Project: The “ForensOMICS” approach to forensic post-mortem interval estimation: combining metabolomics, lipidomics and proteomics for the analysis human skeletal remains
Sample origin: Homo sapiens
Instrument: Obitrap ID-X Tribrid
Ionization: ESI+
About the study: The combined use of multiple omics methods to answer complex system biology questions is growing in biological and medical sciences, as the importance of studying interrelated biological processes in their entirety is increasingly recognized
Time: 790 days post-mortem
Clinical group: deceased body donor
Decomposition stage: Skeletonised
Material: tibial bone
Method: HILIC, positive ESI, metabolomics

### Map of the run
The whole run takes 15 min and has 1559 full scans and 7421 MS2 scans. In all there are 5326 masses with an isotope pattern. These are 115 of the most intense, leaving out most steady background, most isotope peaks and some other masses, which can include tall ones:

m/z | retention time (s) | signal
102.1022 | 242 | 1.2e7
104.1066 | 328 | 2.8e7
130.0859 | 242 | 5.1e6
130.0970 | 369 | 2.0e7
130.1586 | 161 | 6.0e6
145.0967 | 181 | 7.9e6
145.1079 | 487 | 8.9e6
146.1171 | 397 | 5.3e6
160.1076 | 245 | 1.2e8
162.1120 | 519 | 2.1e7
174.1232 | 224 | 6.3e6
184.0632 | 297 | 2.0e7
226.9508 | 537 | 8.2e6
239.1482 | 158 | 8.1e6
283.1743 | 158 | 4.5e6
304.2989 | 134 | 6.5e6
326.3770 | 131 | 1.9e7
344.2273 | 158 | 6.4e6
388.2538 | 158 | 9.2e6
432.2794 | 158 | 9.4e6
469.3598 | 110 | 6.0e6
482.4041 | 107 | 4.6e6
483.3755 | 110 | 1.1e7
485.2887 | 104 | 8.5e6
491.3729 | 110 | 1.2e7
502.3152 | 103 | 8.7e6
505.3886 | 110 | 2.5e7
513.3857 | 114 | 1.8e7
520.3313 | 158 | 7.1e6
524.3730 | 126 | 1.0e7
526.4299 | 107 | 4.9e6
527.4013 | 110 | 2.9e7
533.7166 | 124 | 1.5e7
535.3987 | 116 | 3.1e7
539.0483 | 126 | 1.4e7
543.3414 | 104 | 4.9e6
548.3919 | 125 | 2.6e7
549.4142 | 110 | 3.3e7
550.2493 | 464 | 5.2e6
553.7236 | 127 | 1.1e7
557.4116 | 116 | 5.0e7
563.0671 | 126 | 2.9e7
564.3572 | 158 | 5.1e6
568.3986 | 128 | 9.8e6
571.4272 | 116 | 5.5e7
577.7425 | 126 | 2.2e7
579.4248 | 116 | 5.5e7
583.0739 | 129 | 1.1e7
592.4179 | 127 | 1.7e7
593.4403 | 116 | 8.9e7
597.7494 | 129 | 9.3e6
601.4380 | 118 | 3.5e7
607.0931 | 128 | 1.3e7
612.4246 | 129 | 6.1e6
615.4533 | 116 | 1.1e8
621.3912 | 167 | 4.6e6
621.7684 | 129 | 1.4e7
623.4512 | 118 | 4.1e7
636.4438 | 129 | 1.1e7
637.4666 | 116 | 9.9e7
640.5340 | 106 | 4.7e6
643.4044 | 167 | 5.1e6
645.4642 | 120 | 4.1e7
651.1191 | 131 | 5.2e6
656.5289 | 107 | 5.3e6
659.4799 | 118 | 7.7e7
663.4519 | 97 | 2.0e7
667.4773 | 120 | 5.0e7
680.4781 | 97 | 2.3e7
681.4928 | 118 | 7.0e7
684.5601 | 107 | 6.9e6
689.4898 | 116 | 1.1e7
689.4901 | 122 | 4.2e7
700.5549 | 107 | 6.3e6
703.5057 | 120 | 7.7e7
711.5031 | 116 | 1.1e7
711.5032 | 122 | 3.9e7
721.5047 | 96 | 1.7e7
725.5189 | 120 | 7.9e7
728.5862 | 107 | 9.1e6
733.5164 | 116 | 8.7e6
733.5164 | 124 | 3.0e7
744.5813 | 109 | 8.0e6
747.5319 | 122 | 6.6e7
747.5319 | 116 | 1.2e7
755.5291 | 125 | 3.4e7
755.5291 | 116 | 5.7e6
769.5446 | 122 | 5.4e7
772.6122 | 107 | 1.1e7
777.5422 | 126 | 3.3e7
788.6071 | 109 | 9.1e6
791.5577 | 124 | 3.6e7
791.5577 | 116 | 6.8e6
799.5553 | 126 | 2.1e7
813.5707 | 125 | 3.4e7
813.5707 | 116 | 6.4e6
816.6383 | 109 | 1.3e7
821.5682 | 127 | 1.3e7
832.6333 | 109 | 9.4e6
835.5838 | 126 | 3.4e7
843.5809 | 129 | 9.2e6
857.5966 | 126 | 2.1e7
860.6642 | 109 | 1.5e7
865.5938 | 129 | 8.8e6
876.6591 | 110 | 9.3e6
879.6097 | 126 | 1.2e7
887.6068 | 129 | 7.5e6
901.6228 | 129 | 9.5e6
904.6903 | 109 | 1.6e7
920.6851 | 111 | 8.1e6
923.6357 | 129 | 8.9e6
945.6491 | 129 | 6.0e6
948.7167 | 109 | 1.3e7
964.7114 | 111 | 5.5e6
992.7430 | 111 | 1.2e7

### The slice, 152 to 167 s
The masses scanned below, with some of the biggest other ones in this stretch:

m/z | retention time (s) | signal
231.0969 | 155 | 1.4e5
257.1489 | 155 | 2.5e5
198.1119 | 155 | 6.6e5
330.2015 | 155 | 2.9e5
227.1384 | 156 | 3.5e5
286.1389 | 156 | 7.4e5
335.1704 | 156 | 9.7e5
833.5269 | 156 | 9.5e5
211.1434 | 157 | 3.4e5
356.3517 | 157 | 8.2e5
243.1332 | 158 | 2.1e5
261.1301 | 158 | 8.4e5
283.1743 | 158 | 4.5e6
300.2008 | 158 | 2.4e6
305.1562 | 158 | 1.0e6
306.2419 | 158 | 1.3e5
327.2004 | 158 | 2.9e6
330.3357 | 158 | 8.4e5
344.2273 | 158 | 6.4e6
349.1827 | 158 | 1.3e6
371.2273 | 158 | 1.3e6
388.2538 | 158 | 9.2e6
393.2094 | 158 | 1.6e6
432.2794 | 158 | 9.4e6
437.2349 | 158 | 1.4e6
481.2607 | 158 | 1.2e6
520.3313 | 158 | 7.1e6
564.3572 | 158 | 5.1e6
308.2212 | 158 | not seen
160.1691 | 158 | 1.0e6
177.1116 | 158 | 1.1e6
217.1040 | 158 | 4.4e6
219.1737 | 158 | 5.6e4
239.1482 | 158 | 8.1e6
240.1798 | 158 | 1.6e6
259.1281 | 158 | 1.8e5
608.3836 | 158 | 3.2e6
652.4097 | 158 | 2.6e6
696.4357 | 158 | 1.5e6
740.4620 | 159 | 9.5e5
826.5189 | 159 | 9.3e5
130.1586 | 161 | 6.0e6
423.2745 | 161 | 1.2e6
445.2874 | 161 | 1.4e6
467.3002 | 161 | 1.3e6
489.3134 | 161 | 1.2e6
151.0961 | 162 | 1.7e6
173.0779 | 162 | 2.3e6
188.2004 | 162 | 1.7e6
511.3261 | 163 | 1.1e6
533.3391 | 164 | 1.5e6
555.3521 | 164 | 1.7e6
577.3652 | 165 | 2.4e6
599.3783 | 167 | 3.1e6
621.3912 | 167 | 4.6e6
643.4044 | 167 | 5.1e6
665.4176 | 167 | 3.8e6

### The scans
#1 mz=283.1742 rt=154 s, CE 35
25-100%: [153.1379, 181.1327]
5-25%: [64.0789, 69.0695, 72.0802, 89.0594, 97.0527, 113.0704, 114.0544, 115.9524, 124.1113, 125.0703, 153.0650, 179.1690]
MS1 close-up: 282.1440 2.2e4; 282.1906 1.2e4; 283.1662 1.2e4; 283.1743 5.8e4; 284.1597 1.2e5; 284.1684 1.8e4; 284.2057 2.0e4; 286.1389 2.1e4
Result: Tentative composition C12H27O7+. This spectrum alone may not be enough to confirm it. Much of the strong signal is not assigned to this ion.

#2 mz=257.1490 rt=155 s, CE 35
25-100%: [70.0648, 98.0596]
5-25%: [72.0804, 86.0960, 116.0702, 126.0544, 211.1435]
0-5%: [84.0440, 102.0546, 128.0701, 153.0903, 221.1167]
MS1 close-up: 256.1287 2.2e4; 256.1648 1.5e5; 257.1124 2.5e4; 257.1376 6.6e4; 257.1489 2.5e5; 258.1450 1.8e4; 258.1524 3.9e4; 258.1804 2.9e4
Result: C12H21N2O4+; most likely C12H20N2O4 as [M+H]+. No structure assigned.
Fragment ions: 70.0648: C4H8N+; 72.0804: C4H10N+; 86.0960: C5H12N+; 98.0596: C5H8NO+; 116.0702: C5H10NO2+; 126.0544: C6H8NO2+; 153.0903: C9H13O2+; 211.1435: C11H19N2O2+
Structure candidates for C12H20N2O4 [M+H]+, most likely first: CCC(C)C(NC(=O)CN1CCCC1=O)C(=O)O: 0.16; CCC(C)C(NC(=O)C1CCCN1C=O)C(=O)O (in silico): 0.12; other: 0.72

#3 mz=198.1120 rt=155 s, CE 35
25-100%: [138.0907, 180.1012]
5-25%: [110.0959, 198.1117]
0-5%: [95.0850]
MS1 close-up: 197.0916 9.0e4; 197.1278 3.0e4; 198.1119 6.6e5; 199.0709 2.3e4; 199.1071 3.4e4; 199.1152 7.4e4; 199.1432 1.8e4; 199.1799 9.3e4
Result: C10H16NO3+; most likely C10H15NO3 as [M+H]+. No structure assigned.
Fragment ions: 110.0959: C7H12N+; 138.0907: C8H12NO+; 180.1012: C10H14NO2+; 198.1117: C10H16NO3+ precursor

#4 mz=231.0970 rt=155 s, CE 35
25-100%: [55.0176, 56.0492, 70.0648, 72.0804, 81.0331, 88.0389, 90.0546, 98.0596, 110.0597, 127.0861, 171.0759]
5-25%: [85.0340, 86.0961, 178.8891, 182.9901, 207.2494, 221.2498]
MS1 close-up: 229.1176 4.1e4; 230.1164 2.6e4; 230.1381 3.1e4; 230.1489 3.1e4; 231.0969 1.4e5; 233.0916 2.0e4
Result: The ion is C9H15N2O5+.
Fragment ions: 55.0176: C3H3O+; 56.0492: C3H6N+; 70.0648: C4H8N+; 72.0804: C4H10N+; 81.0331: C5H5O+; 86.0961: C5H12N+; 88.0389: C3H6NO2+; 90.0546: C3H8NO2+; 98.0596: C5H8NO+; 110.0597: C6H8NO+; 127.0861: C6H11N2O+; 171.0759: C7H11N2O3+

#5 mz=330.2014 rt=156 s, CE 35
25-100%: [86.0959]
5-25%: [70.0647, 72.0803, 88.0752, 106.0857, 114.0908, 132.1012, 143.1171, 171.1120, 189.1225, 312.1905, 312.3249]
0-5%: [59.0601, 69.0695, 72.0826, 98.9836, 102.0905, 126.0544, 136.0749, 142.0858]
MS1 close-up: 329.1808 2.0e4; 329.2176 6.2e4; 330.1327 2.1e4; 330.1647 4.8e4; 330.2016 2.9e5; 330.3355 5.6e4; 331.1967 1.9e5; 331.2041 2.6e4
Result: C15H28N3O5+; most likely C15H27N3O5 as [M+H]+. No structure assigned.
Fragment ions: 69.0695: C5H9+; 70.0647: C4H8N+; 72.0803: C4H10N+; 86.0959: C5H12N+; 88.0752: C4H10NO+; 106.0857: C4H12NO2+; 114.0908: C6H12NO+; 132.1012: C6H14NO2+; 136.0749: C8H10NO+; 143.1171: C7H15N2O+; 171.1120: C8H15N2O2+; 189.1225: C8H17N2O3+; 312.1905: C15H26N3O4+

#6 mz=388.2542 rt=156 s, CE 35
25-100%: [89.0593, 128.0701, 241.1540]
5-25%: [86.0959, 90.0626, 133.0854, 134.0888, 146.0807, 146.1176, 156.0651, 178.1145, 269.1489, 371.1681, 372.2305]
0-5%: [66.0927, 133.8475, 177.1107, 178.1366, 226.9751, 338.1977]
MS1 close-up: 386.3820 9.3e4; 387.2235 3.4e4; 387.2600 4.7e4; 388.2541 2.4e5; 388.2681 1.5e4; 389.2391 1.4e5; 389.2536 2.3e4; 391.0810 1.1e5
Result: Tentative composition C16H38NO9+. This ion alone may not settle the call.
Fragment ions: 89.0593: C4H9O2+; 133.0854: C6H13O3+; 156.0651: C7H10NO3+; 177.1107: C8H17O4+

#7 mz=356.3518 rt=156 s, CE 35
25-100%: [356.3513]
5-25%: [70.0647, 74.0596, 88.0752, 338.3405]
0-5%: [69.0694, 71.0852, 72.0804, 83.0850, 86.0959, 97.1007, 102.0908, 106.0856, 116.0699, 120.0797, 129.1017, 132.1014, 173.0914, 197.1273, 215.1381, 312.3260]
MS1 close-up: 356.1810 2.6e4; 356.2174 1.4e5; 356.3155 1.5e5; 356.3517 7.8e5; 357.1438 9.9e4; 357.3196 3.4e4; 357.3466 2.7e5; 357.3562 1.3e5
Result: Tentative composition C22H46NO2+.
Fragment ions: 69.0694: C5H9+; 70.0647: C4H8N+; 71.0852: C5H11+; 72.0804: C4H10N+; 74.0596: C3H8NO+; 83.0850: C6H11+; 86.0959: C5H12N+; 88.0752: C4H10NO+; 97.1007: C7H13+; 102.0908: C5H12NO+; 106.0856: C4H12NO2+; 116.0699: C5H10NO2+; 132.1014: C6H14NO2+; 338.3405: C22H44NO+; 356.3513: C22H46NO2+ precursor
Structure candidates for C22H45NO2 [M+H]+, most likely first: n-oleyldiethanolamine, CCCCCCCCC=CCCCCCCCCN(CCO)CCO: 0.43; other: 0.57

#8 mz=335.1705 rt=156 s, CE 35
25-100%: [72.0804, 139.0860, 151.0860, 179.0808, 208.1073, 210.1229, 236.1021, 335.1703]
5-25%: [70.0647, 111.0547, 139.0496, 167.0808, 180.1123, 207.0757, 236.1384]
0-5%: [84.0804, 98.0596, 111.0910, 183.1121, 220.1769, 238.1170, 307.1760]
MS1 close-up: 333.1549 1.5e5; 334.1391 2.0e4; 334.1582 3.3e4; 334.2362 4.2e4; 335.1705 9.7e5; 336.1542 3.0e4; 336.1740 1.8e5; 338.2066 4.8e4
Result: C16H23N4O4+; most likely C16H22N4O4 as [M+H]+. No structure assigned.
Fragment ions: 70.0647: C4H8N+; 72.0804: C4H10N+; 84.0804: C5H10N+; 98.0596: C5H8NO+; 111.0547: C5H7N2O+; 111.0910: C6H11N2+; 139.0496: C6H7N2O2+; 139.0860: C7H11N2O+; 151.0860: C8H11N2O+; 167.0808: C8H11N2O2+; 179.0808: C9H11N2O2+; 180.1123: C9H14N3O+; 183.1121: C9H15N2O2+; 207.0757: C10H11N2O3+; 208.1073: C10H14N3O2+; 210.1229: C10H16N3O2+; 236.1021: C11H14N3O3+; 236.1384: C12H18N3O2+; 307.1760: C15H23N4O3+; 335.1703: C16H23N4O4+ precursor

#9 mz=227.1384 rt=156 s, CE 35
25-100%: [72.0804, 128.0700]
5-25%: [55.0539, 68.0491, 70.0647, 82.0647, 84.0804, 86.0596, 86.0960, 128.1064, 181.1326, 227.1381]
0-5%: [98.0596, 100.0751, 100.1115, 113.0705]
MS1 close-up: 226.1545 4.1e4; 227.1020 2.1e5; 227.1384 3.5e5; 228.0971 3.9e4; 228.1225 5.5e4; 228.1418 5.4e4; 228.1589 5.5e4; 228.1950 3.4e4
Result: The ion is C11H19N2O3+.
Fragment ions: 55.0539: C4H7+; 68.0491: C4H6N+; 70.0647: C4H8N+; 72.0804: C4H10N+; 82.0647: C5H8N+; 84.0804: C5H10N+; 86.0596: C4H8NO+; 86.0960: C5H12N+; 98.0596: C5H8NO+; 100.0751: C5H10NO+; 100.1115: C6H14N+; 128.0700: C6H10NO2+; 128.1064: C7H14NO+; 181.1326: C10H17N2O+; 227.1381: C11H19N2O3+ precursor

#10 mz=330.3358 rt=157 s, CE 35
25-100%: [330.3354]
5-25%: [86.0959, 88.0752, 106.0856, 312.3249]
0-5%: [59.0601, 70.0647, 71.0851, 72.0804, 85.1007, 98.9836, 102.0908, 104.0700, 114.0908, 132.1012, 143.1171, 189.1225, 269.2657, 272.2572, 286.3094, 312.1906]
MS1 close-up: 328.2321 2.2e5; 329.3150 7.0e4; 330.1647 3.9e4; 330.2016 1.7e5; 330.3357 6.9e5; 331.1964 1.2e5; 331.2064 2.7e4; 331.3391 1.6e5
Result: The ion is C20H44NO2+.
Fragment ions: 71.0851: C5H11+; 85.1007: C6H13+; 272.2572: C16H34NO2+; 286.3094: C18H40NO+; 312.3249: C20H42NO+; 330.3354: C20H44NO2+ precursor

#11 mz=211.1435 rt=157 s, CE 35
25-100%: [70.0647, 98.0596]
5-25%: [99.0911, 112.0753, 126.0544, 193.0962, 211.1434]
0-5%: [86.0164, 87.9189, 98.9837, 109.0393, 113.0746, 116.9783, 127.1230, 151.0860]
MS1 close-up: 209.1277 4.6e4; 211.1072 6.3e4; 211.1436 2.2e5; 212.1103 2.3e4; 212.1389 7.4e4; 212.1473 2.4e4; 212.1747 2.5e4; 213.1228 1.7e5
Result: The ion is C11H19N2O2+.
Fragment ions: 70.0647: C4H8N+; 98.0596: C5H8NO+; 99.0911: C5H11N2+; 112.0753: C6H10NO+; 126.0544: C6H8NO2+; 151.0860: C8H11N2O+; 211.1434: C11H19N2O2+ precursor

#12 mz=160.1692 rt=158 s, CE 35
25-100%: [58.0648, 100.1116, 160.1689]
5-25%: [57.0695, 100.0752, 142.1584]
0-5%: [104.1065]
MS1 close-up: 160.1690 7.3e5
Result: C9H22NO+; most likely C9H21NO as [M+H]+. No structure assigned.
Fragment ions: 57.0695: C4H9+; 58.0648: C3H8N+; 100.1116: C6H14N+; 142.1584: C9H20N+; 160.1689: C9H22NO+ precursor
Structure candidates for C9H21NO [M+H]+, most likely first: 4-[butyl(methyl)amino]butan-2-ol, CCCCN(C)CCC(C)O (in silico): 0.15; other: 0.85

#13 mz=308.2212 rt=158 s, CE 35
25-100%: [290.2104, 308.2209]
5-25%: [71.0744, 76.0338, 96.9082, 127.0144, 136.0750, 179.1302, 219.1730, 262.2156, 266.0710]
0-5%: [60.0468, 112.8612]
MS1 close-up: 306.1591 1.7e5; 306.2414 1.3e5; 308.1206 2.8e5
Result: The ion is C18H30NO3+.
Fragment ions: 136.0750: C8H10NO+; 179.1302: C11H17NO+•; 219.1730: C15H23O+; 262.2156: C17H28NO+; 290.2104: C18H28NO2+; 308.2209: C18H30NO3+ precursor
Structure candidates for C18H29NO3 [M+H]+, most likely first: O=C(O)CC1(CN2CC3(CCCCC3)CC2=O)CCCCC1: 0.13; CCCCCCCCCNC(Cc1ccc(O)cc1)C(=O)O: 0.09; CCCCCCCCCCCNc1cc(C(=O)O)ccc1O: 0.03; other: 0.75

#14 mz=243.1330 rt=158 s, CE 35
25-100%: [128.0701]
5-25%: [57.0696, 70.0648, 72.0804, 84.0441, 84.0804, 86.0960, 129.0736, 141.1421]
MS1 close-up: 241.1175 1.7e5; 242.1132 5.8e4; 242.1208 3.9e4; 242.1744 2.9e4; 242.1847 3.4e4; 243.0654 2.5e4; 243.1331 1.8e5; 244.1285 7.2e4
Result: C11H19N2O4+; most likely C11H18N2O4 as [M+H]+. No structure assigned. Class: Carboxylic acids and derivatives.
Fragment ions: 57.0696: C4H9+; 70.0648: C4H8N+; 72.0804: C4H10N+; 84.0441: C4H6NO+; 84.0804: C5H10N+; 86.0960: C5H12N+; 128.0701: C6H10NO2+

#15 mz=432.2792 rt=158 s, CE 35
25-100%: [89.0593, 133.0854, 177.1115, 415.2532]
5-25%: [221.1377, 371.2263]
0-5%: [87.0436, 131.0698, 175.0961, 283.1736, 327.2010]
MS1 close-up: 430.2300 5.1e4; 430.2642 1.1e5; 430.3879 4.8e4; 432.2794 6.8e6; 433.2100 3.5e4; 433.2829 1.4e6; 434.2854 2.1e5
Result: Nonaethylene glycol, OCCOCCOCCOCCOCCOCCOCCOCCOCCO or a close isomer (C18H38O10, [M+NH4]+). Class: Organooxygen compounds.
Fragment ions: 87.0436: C4H7O2+; 89.0593: C4H9O2+; 133.0854: C6H13O3+; 177.1115: C8H17O4+; 221.1377: C10H21O5+; 283.1736: C12H27O7+; 371.2263: C16H35O9+
Structure candidates for C18H38O10 [M+NH4]+, most likely first: Nonaethylene glycol, OCCOCCOCCOCCOCCOCCOCCOCCOCCO: 0.44; other: 0.56

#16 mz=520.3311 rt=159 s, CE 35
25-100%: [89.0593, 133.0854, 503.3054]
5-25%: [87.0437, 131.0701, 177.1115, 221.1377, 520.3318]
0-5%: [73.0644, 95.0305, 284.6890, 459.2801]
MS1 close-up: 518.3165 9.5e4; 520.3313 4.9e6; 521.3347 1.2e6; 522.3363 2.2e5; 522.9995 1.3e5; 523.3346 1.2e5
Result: Putatively undecaethylene glycol (C22H46O12, [M+NH4]+): OCCOCCOCCOCCOCCOCCOCCOCCOCCOCCOCCO.
Fragment ions: 73.0644: C4H9O+; 87.0437: C4H7O2+; 89.0593: C4H9O2+ (piece *CCOCCO); 131.0701: C6H11O3+; 133.0854: C6H13O3+ (piece *CCOCCOCCO); 177.1115: C8H17O4+ (piece *CCOCCOCCOCCO); 221.1377: C10H21O5+ (piece *CCOCCOCCOCCOCCO); 520.3318: C22H50NO12+ precursor

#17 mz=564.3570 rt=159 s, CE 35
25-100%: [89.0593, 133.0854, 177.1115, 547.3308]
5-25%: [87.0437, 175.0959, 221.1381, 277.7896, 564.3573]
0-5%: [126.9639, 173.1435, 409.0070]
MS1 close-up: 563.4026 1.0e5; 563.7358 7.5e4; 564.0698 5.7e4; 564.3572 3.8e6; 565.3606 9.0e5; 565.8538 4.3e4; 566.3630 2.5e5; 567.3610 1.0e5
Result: Level 3: C24H50O13 | [M+NH4]+ | dodecaethylene glycol or isomer | OCCOCCOCCOCCOCCOCCOCCOCCOCCOCCOCCOCCO.
Fragment ions: 87.0437: C4H7O2+; 89.0593: C4H9O2+; 133.0854: C6H13O3+; 175.0959: C8H15O4+; 177.1115: C8H17O4+; 221.1381: C10H21O5+; 547.3308: C24H51O13+; 564.3573: C24H54NO13+ precursor

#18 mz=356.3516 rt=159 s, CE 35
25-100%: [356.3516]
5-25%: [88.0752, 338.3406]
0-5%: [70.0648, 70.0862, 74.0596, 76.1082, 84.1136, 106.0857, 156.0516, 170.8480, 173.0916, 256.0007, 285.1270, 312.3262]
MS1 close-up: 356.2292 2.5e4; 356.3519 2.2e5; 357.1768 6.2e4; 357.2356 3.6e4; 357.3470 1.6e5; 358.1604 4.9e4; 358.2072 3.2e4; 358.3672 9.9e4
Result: The ion is C22H46NO2+. A better scan would help confirm this.
Fragment ions: 70.0648: C4H8N+; 74.0596: C3H8NO+; 88.0752: C4H10NO+; 106.0857: C4H12NO2+; 338.3406: C22H44NO+; 356.3516: C22H46NO2+ precursor

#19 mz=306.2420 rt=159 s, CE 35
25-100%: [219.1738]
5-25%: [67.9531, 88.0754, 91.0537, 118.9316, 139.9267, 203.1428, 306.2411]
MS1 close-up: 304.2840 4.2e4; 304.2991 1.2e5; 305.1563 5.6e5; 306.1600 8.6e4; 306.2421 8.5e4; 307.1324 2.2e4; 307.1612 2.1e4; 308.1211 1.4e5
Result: The ion is C19H32NO2+.
Fragment ions: 88.0754: C4H10NO+; 91.0537: C7H7+; 203.1428: C14H19O+; 219.1738: C15H23O+; 306.2411: C19H32NO2+ precursor

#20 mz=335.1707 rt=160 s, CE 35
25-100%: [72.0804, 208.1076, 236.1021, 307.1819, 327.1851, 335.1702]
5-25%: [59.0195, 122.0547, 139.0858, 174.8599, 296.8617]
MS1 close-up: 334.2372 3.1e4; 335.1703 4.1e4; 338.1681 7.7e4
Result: Tentative composition C16H23N4O4+. A better scan would help confirm this.
Fragment ions: 72.0804: C4H10N+; 139.0858: C7H11N2O+; 208.1076: C10H14N3O2+; 236.1021: C11H14N3O3+; 335.1702: C16H23N4O4+ precursor

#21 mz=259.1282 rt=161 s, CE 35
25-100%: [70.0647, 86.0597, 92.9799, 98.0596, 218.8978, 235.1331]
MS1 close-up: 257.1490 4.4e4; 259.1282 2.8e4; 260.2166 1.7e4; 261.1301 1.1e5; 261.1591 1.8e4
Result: C11H19N2O5+; most likely C11H18N2O5 as [M+H]+. No structure assigned.
Fragment ions: 70.0647: C4H8N+; 86.0597: C4H8NO+; 98.0596: C5H8NO+

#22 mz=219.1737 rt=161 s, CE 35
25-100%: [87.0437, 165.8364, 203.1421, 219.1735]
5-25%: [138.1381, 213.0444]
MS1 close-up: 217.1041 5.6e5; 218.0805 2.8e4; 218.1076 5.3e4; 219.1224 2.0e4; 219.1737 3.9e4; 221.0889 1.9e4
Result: The ion is C15H23O+. Possibly formed in the source.

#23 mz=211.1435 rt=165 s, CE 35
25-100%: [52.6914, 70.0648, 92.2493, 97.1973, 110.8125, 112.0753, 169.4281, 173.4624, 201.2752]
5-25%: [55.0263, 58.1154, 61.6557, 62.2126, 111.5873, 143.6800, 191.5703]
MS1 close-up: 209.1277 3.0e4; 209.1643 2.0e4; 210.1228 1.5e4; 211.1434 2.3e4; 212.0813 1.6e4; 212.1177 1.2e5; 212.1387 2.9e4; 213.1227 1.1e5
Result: C11H19N2O2+; most likely C11H18N2O2 as [M+H]+. No structure assigned. Much of the strong signal is not assigned to this ion.

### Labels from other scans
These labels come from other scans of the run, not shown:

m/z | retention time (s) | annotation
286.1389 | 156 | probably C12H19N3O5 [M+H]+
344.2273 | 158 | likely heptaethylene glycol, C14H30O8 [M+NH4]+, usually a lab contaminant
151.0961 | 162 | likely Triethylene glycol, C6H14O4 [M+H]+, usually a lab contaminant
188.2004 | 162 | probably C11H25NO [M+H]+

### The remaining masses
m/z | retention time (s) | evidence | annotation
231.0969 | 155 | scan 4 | C9H15N2O5+
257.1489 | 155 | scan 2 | probably C12H20N2O4 [M+H]+
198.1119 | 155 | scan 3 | probably C10H15NO3 [M+H]+
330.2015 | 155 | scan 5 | probably C15H27N3O5 [M+H]+
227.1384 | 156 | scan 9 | C11H19N2O3+
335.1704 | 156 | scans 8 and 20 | probably C16H22N4O4 [M+H]+
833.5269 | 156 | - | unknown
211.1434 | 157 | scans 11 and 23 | probably C11H18N2O2 [M+H]+ (the spectrum may be mixed)
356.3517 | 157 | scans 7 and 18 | tentatively C22H46NO2+
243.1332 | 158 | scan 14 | probably C11H18N2O4 [M+H]+
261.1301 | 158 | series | likely an ethoxylated polymer, in a series with steps of C2H4O
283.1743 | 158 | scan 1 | tentatively C12H27O7+ (the spectrum may be mixed), which with 305.1562 and 300.2008 fits [M+H]+ of C12H26O7, in a PEG-type series, so probably a contaminant
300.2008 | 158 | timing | probably [M+NH4]+ of the molecule that gives 283.1743 (tentatively C12H26O7), in a PEG-type series, so probably a contaminant
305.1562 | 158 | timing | probably [M+Na]+ of the molecule that gives 283.1743 (tentatively C12H26O7), in a PEG-type series, so probably a contaminant
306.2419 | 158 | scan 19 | C19H32NO2+
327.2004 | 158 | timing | probably [M+H]+ of the molecule that gives 344.2273 (likely heptaethylene glycol), usually a lab contaminant
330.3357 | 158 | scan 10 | C20H44NO2+
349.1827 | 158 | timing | probably [M+Na]+ of the molecule that gives 344.2273 (likely heptaethylene glycol), usually a lab contaminant
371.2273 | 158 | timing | probably [M+H]+ of the molecule that gives 388.2538 (tentatively C16H34O9), in a PEG-type series, so probably a contaminant
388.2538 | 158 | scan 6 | tentatively C16H38NO9+, which with 371.2273 and 393.2094 fits [M+NH4]+ of C16H34O9, in a PEG-type series, so probably a contaminant
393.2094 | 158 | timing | probably [M+Na]+ of the molecule that gives 388.2538 (tentatively C16H34O9), in a PEG-type series, so probably a contaminant
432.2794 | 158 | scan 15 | Nonaethylene glycol or an isomer, C18H38O10 [M+NH4]+, usually a lab contaminant
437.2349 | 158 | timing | probably [M+Na]+ of the molecule that gives 432.2794 (Nonaethylene glycol or an isomer), usually a lab contaminant
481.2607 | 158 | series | likely an ethoxylated polymer, in a series with steps of C2H4O
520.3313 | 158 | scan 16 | putatively undecaethylene glycol, C22H46O12 [M+NH4]+, usually a lab contaminant
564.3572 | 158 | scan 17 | tentatively dodecaethylene glycol or an isomer, C24H50O13 [M+NH4]+, usually a lab contaminant
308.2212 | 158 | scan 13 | C18H30NO3+ (not in the survey scan, so doubtful)
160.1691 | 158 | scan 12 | probably C9H21NO [M+H]+
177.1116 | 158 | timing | probably an in-source fragment of the molecule that gives 432.2794 (Nonaethylene glycol or an isomer), usually a lab contaminant
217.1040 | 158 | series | likely an ethoxylated polymer, in a series with steps of C2H4O
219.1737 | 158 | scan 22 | probably C15H23O+
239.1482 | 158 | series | likely an ethoxylated polymer, in a series with steps of C2H4O
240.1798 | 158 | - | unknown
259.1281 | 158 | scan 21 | probably C11H18N2O5 [M+H]+
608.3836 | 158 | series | likely an ethoxylated polymer, in a series with steps of C2H4O
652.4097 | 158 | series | likely an ethoxylated polymer, in a series with steps of C2H4O
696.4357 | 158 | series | likely an ethoxylated polymer, in a series with steps of C2H4O
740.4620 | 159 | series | likely an ethoxylated polymer, in a series with steps of C2H4O
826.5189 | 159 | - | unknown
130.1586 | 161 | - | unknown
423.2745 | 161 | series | likely an ethoxylated polymer, in a series with steps of C2H4O
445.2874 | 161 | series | likely an ethoxylated polymer, in a series with steps of C2H4O
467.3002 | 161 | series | likely an ethoxylated polymer, in a series with steps of C2H4O
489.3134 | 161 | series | likely an ethoxylated polymer, in a series with steps of C2H4O
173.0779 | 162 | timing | probably [M+Na]+ of the molecule that gives 151.0961 (likely Triethylene glycol), usually a lab contaminant
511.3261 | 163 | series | likely an ethoxylated polymer, in a series with steps of C2H4O
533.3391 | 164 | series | likely an ethoxylated polymer, in a series with steps of C2H4O
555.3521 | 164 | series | likely an ethoxylated polymer, in a series with steps of C2H4O
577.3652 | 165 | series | likely an ethoxylated polymer, in a series with steps of C2H4O
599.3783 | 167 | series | likely an ethoxylated polymer, in a series with steps of C2H4O
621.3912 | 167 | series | likely an ethoxylated polymer, in a series with steps of C2H4O
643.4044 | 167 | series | likely an ethoxylated polymer, in a series with steps of C2H4O
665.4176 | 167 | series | likely an ethoxylated polymer, in a series with steps of C2H4O

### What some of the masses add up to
- At 158 s, 3 masses probably come from one molecule, Nonaethylene glycol or an isomer (C18H38O10), usually a lab contaminant: 432.2794 [M+NH4]+, 437.2349 [M+Na]+ and 177.1116 fragment.
- At 158 s, 3 masses probably come from one molecule, likely heptaethylene glycol (C14H30O8), usually a lab contaminant: 344.2273 [M+NH4]+, 327.2004 [M+H]+ and 349.1827 [M+Na]+.
- At 158 s, 3 masses probably come from one molecule, C16H34O9, in a PEG-type series, so probably a contaminant: 388.2538 [M+NH4]+, 371.2273 [M+H]+ and 393.2094 [M+Na]+.
- At 158 s, 3 masses probably come from one molecule, C12H26O7, in a PEG-type series, so probably a contaminant: 283.1743 [M+H]+, 305.1562 [M+Na]+ and 300.2008 [M+NH4]+.
- At 162 s, 2 masses probably come from one molecule, likely Triethylene glycol (C6H14O4), usually a lab contaminant: 151.0961 [M+H]+ and 173.0779 [M+Na]+.